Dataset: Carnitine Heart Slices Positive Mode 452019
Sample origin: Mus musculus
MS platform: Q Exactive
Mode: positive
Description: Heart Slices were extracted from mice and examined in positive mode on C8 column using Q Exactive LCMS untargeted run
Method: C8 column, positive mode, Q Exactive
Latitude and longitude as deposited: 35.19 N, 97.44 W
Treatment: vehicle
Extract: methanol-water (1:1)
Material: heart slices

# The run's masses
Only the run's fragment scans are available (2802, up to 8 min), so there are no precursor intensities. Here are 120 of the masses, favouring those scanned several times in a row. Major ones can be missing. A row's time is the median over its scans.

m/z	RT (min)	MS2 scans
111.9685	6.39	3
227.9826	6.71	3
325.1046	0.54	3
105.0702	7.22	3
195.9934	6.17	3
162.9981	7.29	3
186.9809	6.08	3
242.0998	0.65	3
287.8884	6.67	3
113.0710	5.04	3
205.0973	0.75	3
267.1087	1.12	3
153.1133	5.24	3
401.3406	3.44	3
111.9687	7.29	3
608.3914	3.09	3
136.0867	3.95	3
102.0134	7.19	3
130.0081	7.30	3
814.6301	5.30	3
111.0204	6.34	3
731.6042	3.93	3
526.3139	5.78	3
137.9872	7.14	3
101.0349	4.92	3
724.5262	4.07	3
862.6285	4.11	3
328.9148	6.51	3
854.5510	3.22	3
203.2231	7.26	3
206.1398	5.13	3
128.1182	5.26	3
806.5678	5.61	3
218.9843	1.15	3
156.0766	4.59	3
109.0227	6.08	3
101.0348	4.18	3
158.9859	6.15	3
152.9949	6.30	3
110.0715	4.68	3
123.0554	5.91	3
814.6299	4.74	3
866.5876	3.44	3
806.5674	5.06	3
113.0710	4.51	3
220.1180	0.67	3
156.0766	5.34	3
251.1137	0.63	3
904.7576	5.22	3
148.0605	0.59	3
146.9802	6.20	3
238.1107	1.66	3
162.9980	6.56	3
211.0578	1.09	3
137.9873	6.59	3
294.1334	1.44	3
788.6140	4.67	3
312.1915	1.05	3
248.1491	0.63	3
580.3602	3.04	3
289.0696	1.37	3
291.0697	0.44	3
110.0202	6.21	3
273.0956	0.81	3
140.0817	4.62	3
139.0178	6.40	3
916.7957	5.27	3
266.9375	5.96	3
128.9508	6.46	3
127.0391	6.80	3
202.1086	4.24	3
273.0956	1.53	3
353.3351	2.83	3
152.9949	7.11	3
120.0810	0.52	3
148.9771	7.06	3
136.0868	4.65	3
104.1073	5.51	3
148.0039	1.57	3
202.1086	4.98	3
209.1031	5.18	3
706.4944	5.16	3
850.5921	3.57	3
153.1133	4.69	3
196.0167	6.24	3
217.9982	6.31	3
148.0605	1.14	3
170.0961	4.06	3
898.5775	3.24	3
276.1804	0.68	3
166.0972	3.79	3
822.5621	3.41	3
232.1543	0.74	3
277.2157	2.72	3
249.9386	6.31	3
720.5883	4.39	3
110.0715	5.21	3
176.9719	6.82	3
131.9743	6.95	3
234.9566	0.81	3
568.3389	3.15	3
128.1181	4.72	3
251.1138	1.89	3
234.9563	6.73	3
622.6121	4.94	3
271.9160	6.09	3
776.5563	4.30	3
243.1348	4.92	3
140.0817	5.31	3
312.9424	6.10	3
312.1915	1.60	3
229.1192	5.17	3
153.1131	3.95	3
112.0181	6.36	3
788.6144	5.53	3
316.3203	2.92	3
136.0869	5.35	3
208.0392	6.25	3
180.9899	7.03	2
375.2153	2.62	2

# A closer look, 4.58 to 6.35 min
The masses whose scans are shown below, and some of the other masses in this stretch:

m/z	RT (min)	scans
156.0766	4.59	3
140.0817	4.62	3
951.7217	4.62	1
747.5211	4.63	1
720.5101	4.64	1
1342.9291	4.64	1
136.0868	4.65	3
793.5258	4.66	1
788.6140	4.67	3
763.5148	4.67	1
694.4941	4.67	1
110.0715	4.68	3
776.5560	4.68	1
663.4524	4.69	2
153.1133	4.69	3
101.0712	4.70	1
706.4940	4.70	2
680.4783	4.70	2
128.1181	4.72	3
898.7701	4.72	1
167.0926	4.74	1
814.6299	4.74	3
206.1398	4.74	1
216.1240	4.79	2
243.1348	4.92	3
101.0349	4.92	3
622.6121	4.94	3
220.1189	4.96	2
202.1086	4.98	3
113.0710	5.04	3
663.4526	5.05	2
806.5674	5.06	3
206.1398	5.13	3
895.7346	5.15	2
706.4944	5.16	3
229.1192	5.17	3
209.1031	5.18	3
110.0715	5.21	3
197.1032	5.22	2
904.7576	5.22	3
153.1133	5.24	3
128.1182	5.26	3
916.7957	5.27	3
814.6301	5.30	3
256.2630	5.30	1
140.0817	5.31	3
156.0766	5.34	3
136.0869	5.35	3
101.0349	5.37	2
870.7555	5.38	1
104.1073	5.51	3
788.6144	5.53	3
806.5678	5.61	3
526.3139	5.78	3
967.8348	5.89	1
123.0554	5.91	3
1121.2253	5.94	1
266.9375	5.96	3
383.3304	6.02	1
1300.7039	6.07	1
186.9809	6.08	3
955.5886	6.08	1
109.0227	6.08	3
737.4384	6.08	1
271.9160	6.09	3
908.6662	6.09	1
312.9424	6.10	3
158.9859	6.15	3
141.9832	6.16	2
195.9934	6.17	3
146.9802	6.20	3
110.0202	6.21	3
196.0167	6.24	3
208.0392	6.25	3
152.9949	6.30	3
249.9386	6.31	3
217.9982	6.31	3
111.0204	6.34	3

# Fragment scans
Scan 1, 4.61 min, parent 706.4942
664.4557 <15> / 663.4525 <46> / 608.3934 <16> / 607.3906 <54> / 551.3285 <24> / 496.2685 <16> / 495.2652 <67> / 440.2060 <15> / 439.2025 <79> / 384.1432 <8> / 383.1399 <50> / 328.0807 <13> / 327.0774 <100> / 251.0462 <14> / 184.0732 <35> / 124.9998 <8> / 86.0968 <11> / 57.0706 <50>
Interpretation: Small ions: 86.0968 C5H12N+, 57.0706 C4H9+. Formula: undetermined. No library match.

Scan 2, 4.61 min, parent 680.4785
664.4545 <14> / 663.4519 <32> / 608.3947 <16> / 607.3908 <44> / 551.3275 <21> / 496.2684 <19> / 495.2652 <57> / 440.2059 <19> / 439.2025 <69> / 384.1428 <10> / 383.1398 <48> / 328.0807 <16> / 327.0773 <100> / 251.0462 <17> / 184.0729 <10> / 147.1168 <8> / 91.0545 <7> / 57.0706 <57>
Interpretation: [M+NH4]+ of C42H63O4P, probably Tris(2,4-di-tert-butylphenyl)phosphate, CC(C)(C)c1ccc(OP(=O)(Oc2ccc(C(C)(C)C)cc2C(C)(C)C)Oc2ccc(C(C)(C)C)cc2C(C)(C)C)c(C(C)(C)C)c1. Confidence 0.72. Likely class: Organic phosphoric acids and derivatives.
Peak formulas, by exact mass: 607.3908: C38H56O4P+ (C4H11N lost); 551.3275: C34H48O4P+; 495.2652: C30H40O4P+; 439.2025: C26H32O4P+; 383.1398: C22H24O4P+; 327.0773: C18H16O4P+; 251.0462: C12H12O4P+; 147.1168: C11H15+; 91.0545: C7H7+; 57.0706: C4H9+ (*C(C)(C)C)
Ranked candidates for C42H63O4P [M+NH4]+: 0.72 Tris(2,4-di-tert-butylphenyl)phosphate, CC(C)(C)c1ccc(OP(=O)(Oc2ccc(C(C)(C)C)cc2C(C)(C)C)Oc2ccc(C(C)(C)C)cc2C(C)(C)C)c(C(C)(C)C)c1; 0.28 none of these

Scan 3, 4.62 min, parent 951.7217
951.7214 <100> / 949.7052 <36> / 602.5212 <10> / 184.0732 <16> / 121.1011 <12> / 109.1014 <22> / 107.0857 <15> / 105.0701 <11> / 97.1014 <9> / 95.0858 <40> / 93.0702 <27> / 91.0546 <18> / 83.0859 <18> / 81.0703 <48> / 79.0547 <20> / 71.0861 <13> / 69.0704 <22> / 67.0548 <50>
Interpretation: Small ions: 121.1011 C9H13+, 109.1014 C8H13+, 107.0857 C8H11+, 105.0701 C8H9+, 97.1014 C7H13+, 95.0858 C7H11+, 93.0702 C7H9+, 91.0546 C7H7+, 83.0859 C6H11+, 81.0703 C6H9+, 79.0547 C6H7+, 71.0861 C5H11+, 69.0704 C5H9+, 67.0548 C5H7+. Formula: undetermined. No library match.

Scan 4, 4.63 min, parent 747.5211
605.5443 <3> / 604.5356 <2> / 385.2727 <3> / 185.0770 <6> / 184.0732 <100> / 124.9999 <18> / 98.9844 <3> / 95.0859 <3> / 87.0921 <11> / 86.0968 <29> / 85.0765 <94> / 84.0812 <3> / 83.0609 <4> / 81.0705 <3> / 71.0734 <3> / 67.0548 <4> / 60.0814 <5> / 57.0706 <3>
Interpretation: Small ions: 87.0921 C4H11N2+, 86.0968 C5H12N+, 85.0765 C4H9N2+, 60.0814 C3H10N+. Formula: undetermined. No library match.

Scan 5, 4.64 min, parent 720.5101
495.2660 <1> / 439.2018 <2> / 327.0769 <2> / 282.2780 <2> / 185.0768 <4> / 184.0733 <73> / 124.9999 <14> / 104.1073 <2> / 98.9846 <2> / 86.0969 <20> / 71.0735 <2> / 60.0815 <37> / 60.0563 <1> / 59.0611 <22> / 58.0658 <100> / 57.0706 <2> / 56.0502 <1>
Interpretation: Small ions: 86.0969 C5H12N+, 60.0815 C3H10N+, 59.0611 C2H7N2+, 58.0658 C3H8N+. Formula: undetermined. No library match.

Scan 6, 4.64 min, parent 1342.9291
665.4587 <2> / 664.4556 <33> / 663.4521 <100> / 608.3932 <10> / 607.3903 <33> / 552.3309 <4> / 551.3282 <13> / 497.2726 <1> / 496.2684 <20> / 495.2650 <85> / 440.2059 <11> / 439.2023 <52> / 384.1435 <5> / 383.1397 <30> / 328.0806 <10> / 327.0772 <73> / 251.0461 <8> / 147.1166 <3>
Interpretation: Tentative composition C84H130NO8P2+. Confidence 0.83. Likely class: Organic phosphoric acids and derivatives. Another ion of the same compound would help confirm this.
Peak formulas, by exact mass: 327.0772: C11H21O7P2+; 251.0461: C5H17O7P2+

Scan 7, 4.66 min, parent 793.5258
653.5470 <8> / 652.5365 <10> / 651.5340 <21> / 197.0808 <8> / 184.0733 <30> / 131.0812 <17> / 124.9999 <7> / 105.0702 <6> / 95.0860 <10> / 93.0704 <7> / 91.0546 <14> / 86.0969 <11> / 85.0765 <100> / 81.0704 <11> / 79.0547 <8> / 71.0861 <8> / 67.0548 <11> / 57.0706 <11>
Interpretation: Small ions: 131.0812 C5H11N2O2+, 105.0702 C8H9+, 95.0860 C7H11+, 93.0704 C7H9+, 91.0546 C7H7+, 86.0969 C5H12N+, 85.0765 C4H9N2+, 81.0704 C6H9+, 79.0547 C6H7+, 71.0861 C5H11+, 67.0548 C5H7+, 57.0706 C4H9+. Formula: undetermined. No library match.

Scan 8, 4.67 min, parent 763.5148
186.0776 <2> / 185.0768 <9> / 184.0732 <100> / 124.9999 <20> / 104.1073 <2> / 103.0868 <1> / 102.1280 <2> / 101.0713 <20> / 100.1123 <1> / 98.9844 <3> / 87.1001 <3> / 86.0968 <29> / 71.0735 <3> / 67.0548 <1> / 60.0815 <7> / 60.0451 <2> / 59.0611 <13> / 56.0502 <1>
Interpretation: Small ions: 101.0713 C4H9N2O+, 86.0968 C5H12N+, 60.0815 C3H10N+, 59.0611 C2H7N2+. Formula: undetermined. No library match.

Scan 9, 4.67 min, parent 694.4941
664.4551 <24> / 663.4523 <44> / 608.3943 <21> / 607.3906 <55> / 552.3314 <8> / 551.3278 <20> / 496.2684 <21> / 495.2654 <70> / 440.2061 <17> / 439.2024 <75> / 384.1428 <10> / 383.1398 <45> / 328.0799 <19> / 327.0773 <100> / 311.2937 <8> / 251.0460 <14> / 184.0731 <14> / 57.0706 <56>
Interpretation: Small ions: 57.0706 C4H9+. Formula: undetermined. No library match.

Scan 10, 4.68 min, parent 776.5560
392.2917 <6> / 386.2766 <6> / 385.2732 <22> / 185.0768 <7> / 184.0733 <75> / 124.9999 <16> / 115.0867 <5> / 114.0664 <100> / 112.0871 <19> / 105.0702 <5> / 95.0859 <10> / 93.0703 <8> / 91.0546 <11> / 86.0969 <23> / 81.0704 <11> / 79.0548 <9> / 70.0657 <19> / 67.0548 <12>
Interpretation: Tentative composition C45H79NO7P+. Confidence 0.77. Likely class: Glycerophospholipids. This scan alone may not settle the call.
Peak formulas, by exact mass: 392.2917: C20H43NO4P+; 124.9999: C2H6O4P+; 105.0702: C8H9+; 95.0859: C7H11+; 93.0703: C7H9+; 91.0546: C7H7+; 86.0969: C5H12N+; 81.0704: C6H9+; 79.0548: C6H7+; 70.0657: C4H8N+; 67.0548: C5H7+

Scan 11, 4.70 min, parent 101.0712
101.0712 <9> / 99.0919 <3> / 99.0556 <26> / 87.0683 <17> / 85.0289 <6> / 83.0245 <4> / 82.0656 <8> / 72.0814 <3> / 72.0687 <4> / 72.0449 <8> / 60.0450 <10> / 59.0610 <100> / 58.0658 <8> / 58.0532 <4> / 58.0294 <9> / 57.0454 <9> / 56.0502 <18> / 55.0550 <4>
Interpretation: C4H9N2O+; most likely C4H8N2O as [M+H]+. No structure assigned. Confidence 0.82.
Peak formulas, by exact mass: 101.0712: C4H9N2O+ (precursor); 72.0449: C3H6NO+ (CH3N lost); 60.0450: C2H6NO+ (C2H3N lost); 59.0610: C2H7N2+ (C2H2O lost); 58.0658: C3H8N+ (HNCO lost); 58.0294: C2H4NO+ (C2H5N lost); 57.0454: C2H5N2+ (C2H4O lost); 56.0502: C3H6N+ (CH3NO lost)

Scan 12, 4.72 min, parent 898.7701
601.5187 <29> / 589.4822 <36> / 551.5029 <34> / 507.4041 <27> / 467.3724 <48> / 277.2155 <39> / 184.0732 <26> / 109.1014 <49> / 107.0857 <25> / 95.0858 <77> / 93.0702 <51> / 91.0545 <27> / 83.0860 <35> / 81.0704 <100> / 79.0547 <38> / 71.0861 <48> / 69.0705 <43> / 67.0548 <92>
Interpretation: Tentative composition C57H102NO6+.

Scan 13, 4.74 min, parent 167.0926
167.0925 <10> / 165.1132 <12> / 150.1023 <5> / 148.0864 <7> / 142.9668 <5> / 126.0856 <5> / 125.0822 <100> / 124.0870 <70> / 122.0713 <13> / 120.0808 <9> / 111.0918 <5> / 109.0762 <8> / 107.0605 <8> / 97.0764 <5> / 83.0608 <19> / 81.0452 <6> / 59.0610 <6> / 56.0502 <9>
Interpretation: C7H11N4O+; most likely C7H10N4O as [M+H]+. No structure assigned. Confidence 0.70.
Peak formulas, by exact mass: 167.0925: C7H11N4O+ (precursor); 125.0822: C5H9N4+ (C2H2O lost); 124.0870: C6H10N3+ (HNCO lost); 122.0713: C6H8N3+ (CH3NO lost); 111.0918: C6H11N2+ (CN2O lost); 109.0762: C6H9N2+ (CH2N2O lost); 107.0605: C6H7N2+ (CH4N2O lost); 97.0764: C5H9N2+ (C2H2N2O lost); 83.0608: C4H7N2+ (C3H4N2O lost); 81.0452: C4H5N2+ (C3H6N2O lost); 59.0610: C2H7N2+; 56.0502: C3H6N+

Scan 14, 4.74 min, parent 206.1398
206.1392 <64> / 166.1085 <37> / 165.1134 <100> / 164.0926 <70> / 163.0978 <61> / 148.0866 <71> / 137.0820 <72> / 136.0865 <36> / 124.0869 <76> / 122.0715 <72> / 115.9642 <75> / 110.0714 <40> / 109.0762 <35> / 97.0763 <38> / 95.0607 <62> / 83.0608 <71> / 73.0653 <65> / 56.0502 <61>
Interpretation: The ion is C10H16N5+. This scan alone may not settle the call. Confidence 0.95.
Peak formulas, by exact mass: 206.1392: C10H16N5+ (precursor); 166.1085: C7H12N5+ (C3H4 lost); 165.1134: C8H13N4+ (C2H3N lost); 164.0926: C7H10N5+ (C3H6 lost); 163.0978: C8H11N4+ (C2H5N lost); 148.0866: C8H10N3+ (C2H6N2 lost); 137.0820: C6H9N4+ (C4H7N lost); 136.0865: C7H10N3+ (C3H6N2 lost); 124.0869: C6H10N3+ (C4H6N2 lost); 122.0715: C6H8N3+ (C4H8N2 lost); 110.0714: C5H8N3+ (C5H8N2 lost); 109.0762: C6H9N2+ (C4H7N3 lost); 97.0763: C5H9N2+; 95.0607: C5H7N2+; 83.0608: C4H7N2+; 56.0502: C3H6N+

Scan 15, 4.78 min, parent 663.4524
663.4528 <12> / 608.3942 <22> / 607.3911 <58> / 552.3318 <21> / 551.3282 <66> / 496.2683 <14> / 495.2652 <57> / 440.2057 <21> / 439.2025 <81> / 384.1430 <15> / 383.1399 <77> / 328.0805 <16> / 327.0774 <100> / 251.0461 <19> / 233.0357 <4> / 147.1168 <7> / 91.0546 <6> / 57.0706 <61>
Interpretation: Comes out with scan 2, and the two masses fit one molecule, C42H63O4P, as [M+NH4]+ there and [M+H]+ here. Formula C42H63O4P, ion [M+H]+. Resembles Tris(2,4-di-tert-butylphenyl)phosphate (CC(C)(C)c1ccc(OP(=O)(Oc2ccc(C(C)(C)C)cc2C(C)(C)C)Oc2ccc(C(C)(C)C)cc2C(C)(C)C)c(C(C)(C)C)c1) but not peak for peak; possibly an isomer.
Peak formulas, by exact mass: 663.4528: C42H64O4P+ (precursor); 607.3911: C38H56O4P+ (C4H8 lost); 551.3282: C34H48O4P+; 495.2652: C30H40O4P+; 439.2025: C26H32O4P+; 383.1399: C22H24O4P+; 327.0774: C18H16O4P+

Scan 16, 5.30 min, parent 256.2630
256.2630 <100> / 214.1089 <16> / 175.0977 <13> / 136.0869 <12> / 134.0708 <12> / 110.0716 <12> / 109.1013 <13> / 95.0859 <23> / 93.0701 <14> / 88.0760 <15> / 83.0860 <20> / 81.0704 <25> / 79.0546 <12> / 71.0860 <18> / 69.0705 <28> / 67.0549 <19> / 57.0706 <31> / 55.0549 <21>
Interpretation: Tentative composition C16H34NO+. Confidence 0.71.
Peak formulas, by exact mass: 256.2630: C16H34NO+ (precursor); 109.1013: C8H13+; 95.0859: C7H11+; 93.0701: C7H9+; 88.0760: C4H10NO+; 83.0860: C6H11+; 81.0704: C6H9+; 79.0546: C6H7+; 71.0860: C5H11+; 69.0705: C5H9+; 67.0549: C5H7+; 57.0706: C4H9+; 55.0549: C4H7+

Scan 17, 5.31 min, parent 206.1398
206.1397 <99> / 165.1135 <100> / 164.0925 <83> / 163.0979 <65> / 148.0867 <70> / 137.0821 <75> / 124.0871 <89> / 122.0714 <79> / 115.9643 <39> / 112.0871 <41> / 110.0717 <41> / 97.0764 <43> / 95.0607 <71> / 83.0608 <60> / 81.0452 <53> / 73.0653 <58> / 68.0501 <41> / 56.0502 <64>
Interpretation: Tentative composition C10H16N5+. Confidence 0.76.
Peak formulas, by exact mass: 206.1397: C10H16N5+ (precursor); 165.1135: C8H13N4+ (C2H3N lost); 164.0925: C7H10N5+ (C3H6 lost); 163.0979: C8H11N4+ (C2H5N lost); 148.0867: C8H10N3+ (C2H6N2 lost); 137.0821: C6H9N4+ (C4H7N lost); 124.0871: C6H10N3+ (C4H6N2 lost); 122.0714: C6H8N3+ (C4H8N2 lost); 112.0871: C5H10N3+ (C5H6N2 lost); 110.0717: C5H8N3+ (C5H8N2 lost); 97.0764: C5H9N2+; 95.0607: C5H7N2+; 83.0608: C4H7N2+; 81.0452: C4H5N2+; 68.0501: C4H6N+; 56.0502: C3H6N+

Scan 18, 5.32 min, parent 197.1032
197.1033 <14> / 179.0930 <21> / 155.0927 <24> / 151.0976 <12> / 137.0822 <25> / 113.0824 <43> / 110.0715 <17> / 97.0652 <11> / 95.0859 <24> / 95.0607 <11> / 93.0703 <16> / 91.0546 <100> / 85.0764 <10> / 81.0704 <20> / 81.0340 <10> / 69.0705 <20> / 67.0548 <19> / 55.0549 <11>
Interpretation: C8H13N4O2+; most likely C8H12N4O2 as [M+H]+. No structure assigned. This scan alone may not settle the call. Confidence 0.83.
Peak formulas, by exact mass: 197.1033: C8H13N4O2+ (precursor); 179.0930: C8H11N4O+ (H2O lost); 155.0927: C6H11N4O+ (C2H2O lost); 151.0976: C7H11N4+ (CH2O2 lost); 137.0822: C6H9N4+ (C2H4O2 lost); 113.0824: C4H9N4+ (C4H4O2 lost); 110.0715: C5H8N3+ (C3H5NO2 lost); 97.0652: C6H9O+; 95.0607: C5H7N2+; 85.0764: C4H9N2+; 81.0704: C6H9+; 81.0340: C5H5O+; 69.0705: C5H9+; 67.0548: C5H7+; 55.0549: C4H7+

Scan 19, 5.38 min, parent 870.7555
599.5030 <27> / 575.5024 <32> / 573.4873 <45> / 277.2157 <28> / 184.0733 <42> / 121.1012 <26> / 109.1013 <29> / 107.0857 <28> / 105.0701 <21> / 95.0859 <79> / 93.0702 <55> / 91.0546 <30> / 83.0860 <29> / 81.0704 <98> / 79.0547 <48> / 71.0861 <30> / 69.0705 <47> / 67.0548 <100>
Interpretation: Formula only (level 4): ion C55H100NO6+; adduct uncertain.
Peak formulas, by exact mass: 599.5030: C39H67O4+; 575.5024: C37H67O4+; 573.4873: C37H65O4+; 277.2157: C18H29O2+; 121.1012: C9H13+; 109.1013: C8H13+; 107.0857: C8H11+; 105.0701: C8H9+; 95.0859: C7H11+; 93.0702: C7H9+; 91.0546: C7H7+; 83.0860: C6H11+; 81.0704: C6H9+; 79.0547: C6H7+; 71.0861: C5H11+; 69.0705: C5H9+; 67.0548: C5H7+

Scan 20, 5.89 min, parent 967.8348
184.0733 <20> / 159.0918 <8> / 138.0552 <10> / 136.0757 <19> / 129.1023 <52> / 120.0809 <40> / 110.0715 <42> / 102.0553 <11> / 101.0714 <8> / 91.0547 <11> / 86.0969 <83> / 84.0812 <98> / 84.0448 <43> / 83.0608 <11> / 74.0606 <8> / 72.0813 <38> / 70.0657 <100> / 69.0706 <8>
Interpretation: Small ions: 159.0918 C10H11N2+, 138.0552 C7H8NO2+, 120.0809 C8H10N+, 110.0715 C5H8N3+, 102.0553 C4H8NO2+, 101.0714 C4H9N2O+, 91.0547 C7H7+, 86.0969 C5H12N+, 84.0812 C5H10N+, 84.0448 C4H6NO+, 83.0608 C4H7N2+, 74.0606 C3H8NO+, 72.0813 C4H10N+, 70.0657 C4H8N+, 69.0706 C5H9+. Formula: undetermined. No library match.

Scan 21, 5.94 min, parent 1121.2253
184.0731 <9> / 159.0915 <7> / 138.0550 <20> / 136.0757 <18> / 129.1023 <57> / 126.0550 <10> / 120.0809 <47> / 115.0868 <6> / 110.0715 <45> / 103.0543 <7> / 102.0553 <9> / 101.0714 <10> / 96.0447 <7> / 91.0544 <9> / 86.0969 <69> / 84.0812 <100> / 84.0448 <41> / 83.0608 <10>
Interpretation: Small ions: 159.0915 C10H11N2+, 120.0809 C8H10N+, 115.0868 C5H11N2O+, 110.0715 C5H8N3+, 103.0543 C8H7+, 102.0553 C4H8NO2+, 101.0714 C4H9N2O+, 96.0447 C5H6NO+, 91.0544 C7H7+, 86.0969 C5H12N+, 84.0812 C5H10N+, 84.0448 C4H6NO+, 83.0608 C4H7N2+. Formula: undetermined. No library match.

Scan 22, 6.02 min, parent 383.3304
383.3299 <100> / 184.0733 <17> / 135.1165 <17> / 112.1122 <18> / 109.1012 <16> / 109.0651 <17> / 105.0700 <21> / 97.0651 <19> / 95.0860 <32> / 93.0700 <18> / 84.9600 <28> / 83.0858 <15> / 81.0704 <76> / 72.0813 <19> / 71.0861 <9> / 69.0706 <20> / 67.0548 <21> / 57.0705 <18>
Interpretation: The ion is C27H43O+. Confidence 0.97.
Peak formulas, by exact mass: 383.3299: C27H43O+ (precursor); 135.1165: C10H15+; 109.1012: C8H13+; 109.0651: C7H9O+; 105.0700: C8H9+; 97.0651: C6H9O+; 95.0860: C7H11+; 93.0700: C7H9+; 83.0858: C6H11+; 81.0704: C6H9+; 71.0861: C5H11+; 69.0706: C5H9+; 67.0548: C5H7+; 57.0705: C4H9+
Ranked candidates for C27H42O [M+H]+: 0.09 CC(C)CCCC(C)C1CCC2C3=CCC4CC(=O)C=CC4(C)C3CCC21C (in silico); 0.04 CC(C=O)CCCC(C)C1CCC2C3C=CC4=CCCCC4(C)C3CCC12C; 0.87 none of these

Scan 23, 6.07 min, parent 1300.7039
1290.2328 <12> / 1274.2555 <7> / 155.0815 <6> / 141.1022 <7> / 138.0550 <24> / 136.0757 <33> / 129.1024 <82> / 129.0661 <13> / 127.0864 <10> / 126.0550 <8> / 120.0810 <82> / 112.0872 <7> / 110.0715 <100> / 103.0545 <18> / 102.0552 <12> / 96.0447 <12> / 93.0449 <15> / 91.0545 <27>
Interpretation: Small ions: 129.0661 C5H9N2O2+, 120.0810 C8H10N+, 112.0872 C5H10N3+, 110.0715 C5H8N3+, 103.0545 C8H7+, 102.0552 C4H8NO2+, 96.0447 C5H6NO+, 93.0449 C5H5N2+, 91.0545 C7H7+. Formula: undetermined. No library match.

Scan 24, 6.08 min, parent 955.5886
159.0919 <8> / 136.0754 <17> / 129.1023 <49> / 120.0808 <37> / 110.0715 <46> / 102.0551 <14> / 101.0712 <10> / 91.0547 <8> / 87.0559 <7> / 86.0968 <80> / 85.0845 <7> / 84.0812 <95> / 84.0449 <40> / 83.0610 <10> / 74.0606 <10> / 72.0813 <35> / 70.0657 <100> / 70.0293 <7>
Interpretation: Small ions: 159.0919 C10H11N2+, 120.0808 C8H10N+, 110.0715 C5H8N3+, 102.0551 C4H8NO2+, 101.0712 C4H9N2O+, 91.0547 C7H7+, 87.0559 C3H7N2O+, 86.0968 C5H12N+, 84.0812 C5H10N+, 84.0449 C4H6NO+, 83.0610 C4H7N2+, 74.0606 C3H8NO+, 72.0813 C4H10N+, 70.0657 C4H8N+, 70.0293 C3H4NO+. Formula: undetermined. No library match.

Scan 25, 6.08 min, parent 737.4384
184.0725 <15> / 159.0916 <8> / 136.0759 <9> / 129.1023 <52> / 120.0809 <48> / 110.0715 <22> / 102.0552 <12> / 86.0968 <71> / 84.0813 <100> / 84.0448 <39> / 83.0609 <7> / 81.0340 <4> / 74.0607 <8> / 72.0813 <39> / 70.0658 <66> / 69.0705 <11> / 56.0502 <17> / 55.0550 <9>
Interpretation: Small ions: 159.0916 C10H11N2+, 136.0759 C8H10NO+, 120.0809 C8H10N+, 110.0715 C5H8N3+, 102.0552 C4H8NO2+, 86.0968 C5H12N+, 84.0813 C5H10N+, 84.0448 C4H6NO+, 83.0609 C4H7N2+, 74.0607 C3H8NO+, 72.0813 C4H10N+, 70.0658 C4H8N+, 69.0705 C5H9+, 56.0502 C3H6N+, 55.0550 C4H7+. Formula: undetermined. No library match.

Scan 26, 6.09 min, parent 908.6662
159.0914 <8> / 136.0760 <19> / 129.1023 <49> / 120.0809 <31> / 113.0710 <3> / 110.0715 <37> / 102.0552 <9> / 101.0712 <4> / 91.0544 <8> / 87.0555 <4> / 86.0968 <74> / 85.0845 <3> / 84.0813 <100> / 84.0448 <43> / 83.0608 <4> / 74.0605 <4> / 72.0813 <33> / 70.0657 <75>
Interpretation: Small ions: 159.0914 C10H11N2+, 136.0760 C8H10NO+, 120.0809 C8H10N+, 110.0715 C5H8N3+, 102.0552 C4H8NO2+, 91.0544 C7H7+, 86.0968 C5H12N+, 84.0813 C5H10N+, 84.0448 C4H6NO+, 72.0813 C4H10N+, 70.0657 C4H8N+. Formula: undetermined. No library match.

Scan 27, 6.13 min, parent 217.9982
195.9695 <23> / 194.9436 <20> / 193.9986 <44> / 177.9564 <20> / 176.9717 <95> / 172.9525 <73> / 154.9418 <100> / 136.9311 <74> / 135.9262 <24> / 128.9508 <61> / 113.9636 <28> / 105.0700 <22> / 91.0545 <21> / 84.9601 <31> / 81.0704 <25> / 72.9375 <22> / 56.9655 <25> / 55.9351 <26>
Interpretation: Reads as iron adduct ion (FeC5H10N2O4+). Confidence 0.90.

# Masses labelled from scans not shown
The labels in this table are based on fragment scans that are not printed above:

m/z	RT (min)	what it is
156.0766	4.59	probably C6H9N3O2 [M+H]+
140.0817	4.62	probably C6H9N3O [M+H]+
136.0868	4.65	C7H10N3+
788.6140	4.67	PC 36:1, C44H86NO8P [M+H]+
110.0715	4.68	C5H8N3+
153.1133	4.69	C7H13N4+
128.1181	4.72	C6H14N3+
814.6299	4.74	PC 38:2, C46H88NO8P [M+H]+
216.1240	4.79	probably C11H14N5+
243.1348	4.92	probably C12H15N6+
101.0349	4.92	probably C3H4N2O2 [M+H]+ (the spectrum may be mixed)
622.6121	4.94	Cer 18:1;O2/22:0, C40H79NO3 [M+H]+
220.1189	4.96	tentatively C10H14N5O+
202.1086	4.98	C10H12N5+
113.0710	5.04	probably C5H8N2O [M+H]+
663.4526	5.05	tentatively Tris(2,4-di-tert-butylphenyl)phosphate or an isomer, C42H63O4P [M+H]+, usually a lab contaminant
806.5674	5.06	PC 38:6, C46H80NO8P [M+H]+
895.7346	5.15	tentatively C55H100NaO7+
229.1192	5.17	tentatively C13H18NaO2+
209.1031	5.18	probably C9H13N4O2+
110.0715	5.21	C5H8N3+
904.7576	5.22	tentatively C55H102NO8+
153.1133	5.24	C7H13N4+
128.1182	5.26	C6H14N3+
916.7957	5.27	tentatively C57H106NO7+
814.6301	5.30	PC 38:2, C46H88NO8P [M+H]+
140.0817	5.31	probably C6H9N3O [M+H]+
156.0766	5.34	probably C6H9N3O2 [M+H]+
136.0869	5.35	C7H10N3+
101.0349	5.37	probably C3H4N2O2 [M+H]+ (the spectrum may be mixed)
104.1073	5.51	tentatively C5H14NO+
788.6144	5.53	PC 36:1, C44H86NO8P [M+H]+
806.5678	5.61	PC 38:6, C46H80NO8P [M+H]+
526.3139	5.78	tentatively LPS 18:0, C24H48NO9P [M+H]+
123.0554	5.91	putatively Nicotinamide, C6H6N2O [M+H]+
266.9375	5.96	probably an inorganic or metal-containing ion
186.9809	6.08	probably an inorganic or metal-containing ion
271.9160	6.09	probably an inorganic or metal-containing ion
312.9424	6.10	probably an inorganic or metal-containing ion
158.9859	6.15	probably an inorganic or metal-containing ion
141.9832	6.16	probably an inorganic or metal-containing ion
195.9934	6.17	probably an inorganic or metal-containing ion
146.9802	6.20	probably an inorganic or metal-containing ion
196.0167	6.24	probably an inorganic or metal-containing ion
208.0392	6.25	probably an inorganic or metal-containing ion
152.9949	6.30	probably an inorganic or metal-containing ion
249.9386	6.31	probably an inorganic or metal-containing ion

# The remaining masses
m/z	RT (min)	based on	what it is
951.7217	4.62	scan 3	unlabelled
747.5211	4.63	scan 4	unlabelled
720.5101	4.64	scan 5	unlabelled
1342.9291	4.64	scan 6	tentatively C84H130NO8P2+
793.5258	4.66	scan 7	unlabelled
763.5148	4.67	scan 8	unlabelled
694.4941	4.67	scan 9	unlabelled
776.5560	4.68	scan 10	tentatively C45H79NO7P+
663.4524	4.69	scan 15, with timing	probably [M+H]+ of the molecule that gives 680.4783 (likely Tris(2,4-di-tert-butylphenyl)phosphate), usually a lab contaminant
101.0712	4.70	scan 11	probably C4H8N2O [M+H]+
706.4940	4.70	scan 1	unlabelled
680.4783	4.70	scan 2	likely Tris(2,4-di-tert-butylphenyl)phosphate, C42H63O4P [M+NH4]+, usually a lab contaminant
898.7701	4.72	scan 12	perhaps an isotope peak of C57H102NO6+
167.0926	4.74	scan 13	probably C7H10N4O [M+H]+
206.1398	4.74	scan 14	probably C10H16N5+
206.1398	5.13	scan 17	tentatively C10H16N5+
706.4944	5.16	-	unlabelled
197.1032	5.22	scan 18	probably C8H12N4O2 [M+H]+
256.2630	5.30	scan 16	tentatively C16H34NO+
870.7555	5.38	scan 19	C55H100NO6+
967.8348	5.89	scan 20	unlabelled
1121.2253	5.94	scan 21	unlabelled
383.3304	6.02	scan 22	C27H43O+
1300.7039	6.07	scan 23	unlabelled
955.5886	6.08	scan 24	unlabelled
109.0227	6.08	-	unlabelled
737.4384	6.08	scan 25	unlabelled
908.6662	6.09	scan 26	unlabelled
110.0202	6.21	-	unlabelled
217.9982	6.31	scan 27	probably an iron adduct ion
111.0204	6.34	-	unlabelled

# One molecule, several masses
- At 4.70 min, 2 masses probably come from one molecule, likely Tris(2,4-di-tert-butylphenyl)phosphate (C42H63O4P), usually a lab contaminant: 680.4783 [M+NH4]+ and 663.4524 [M+H]+.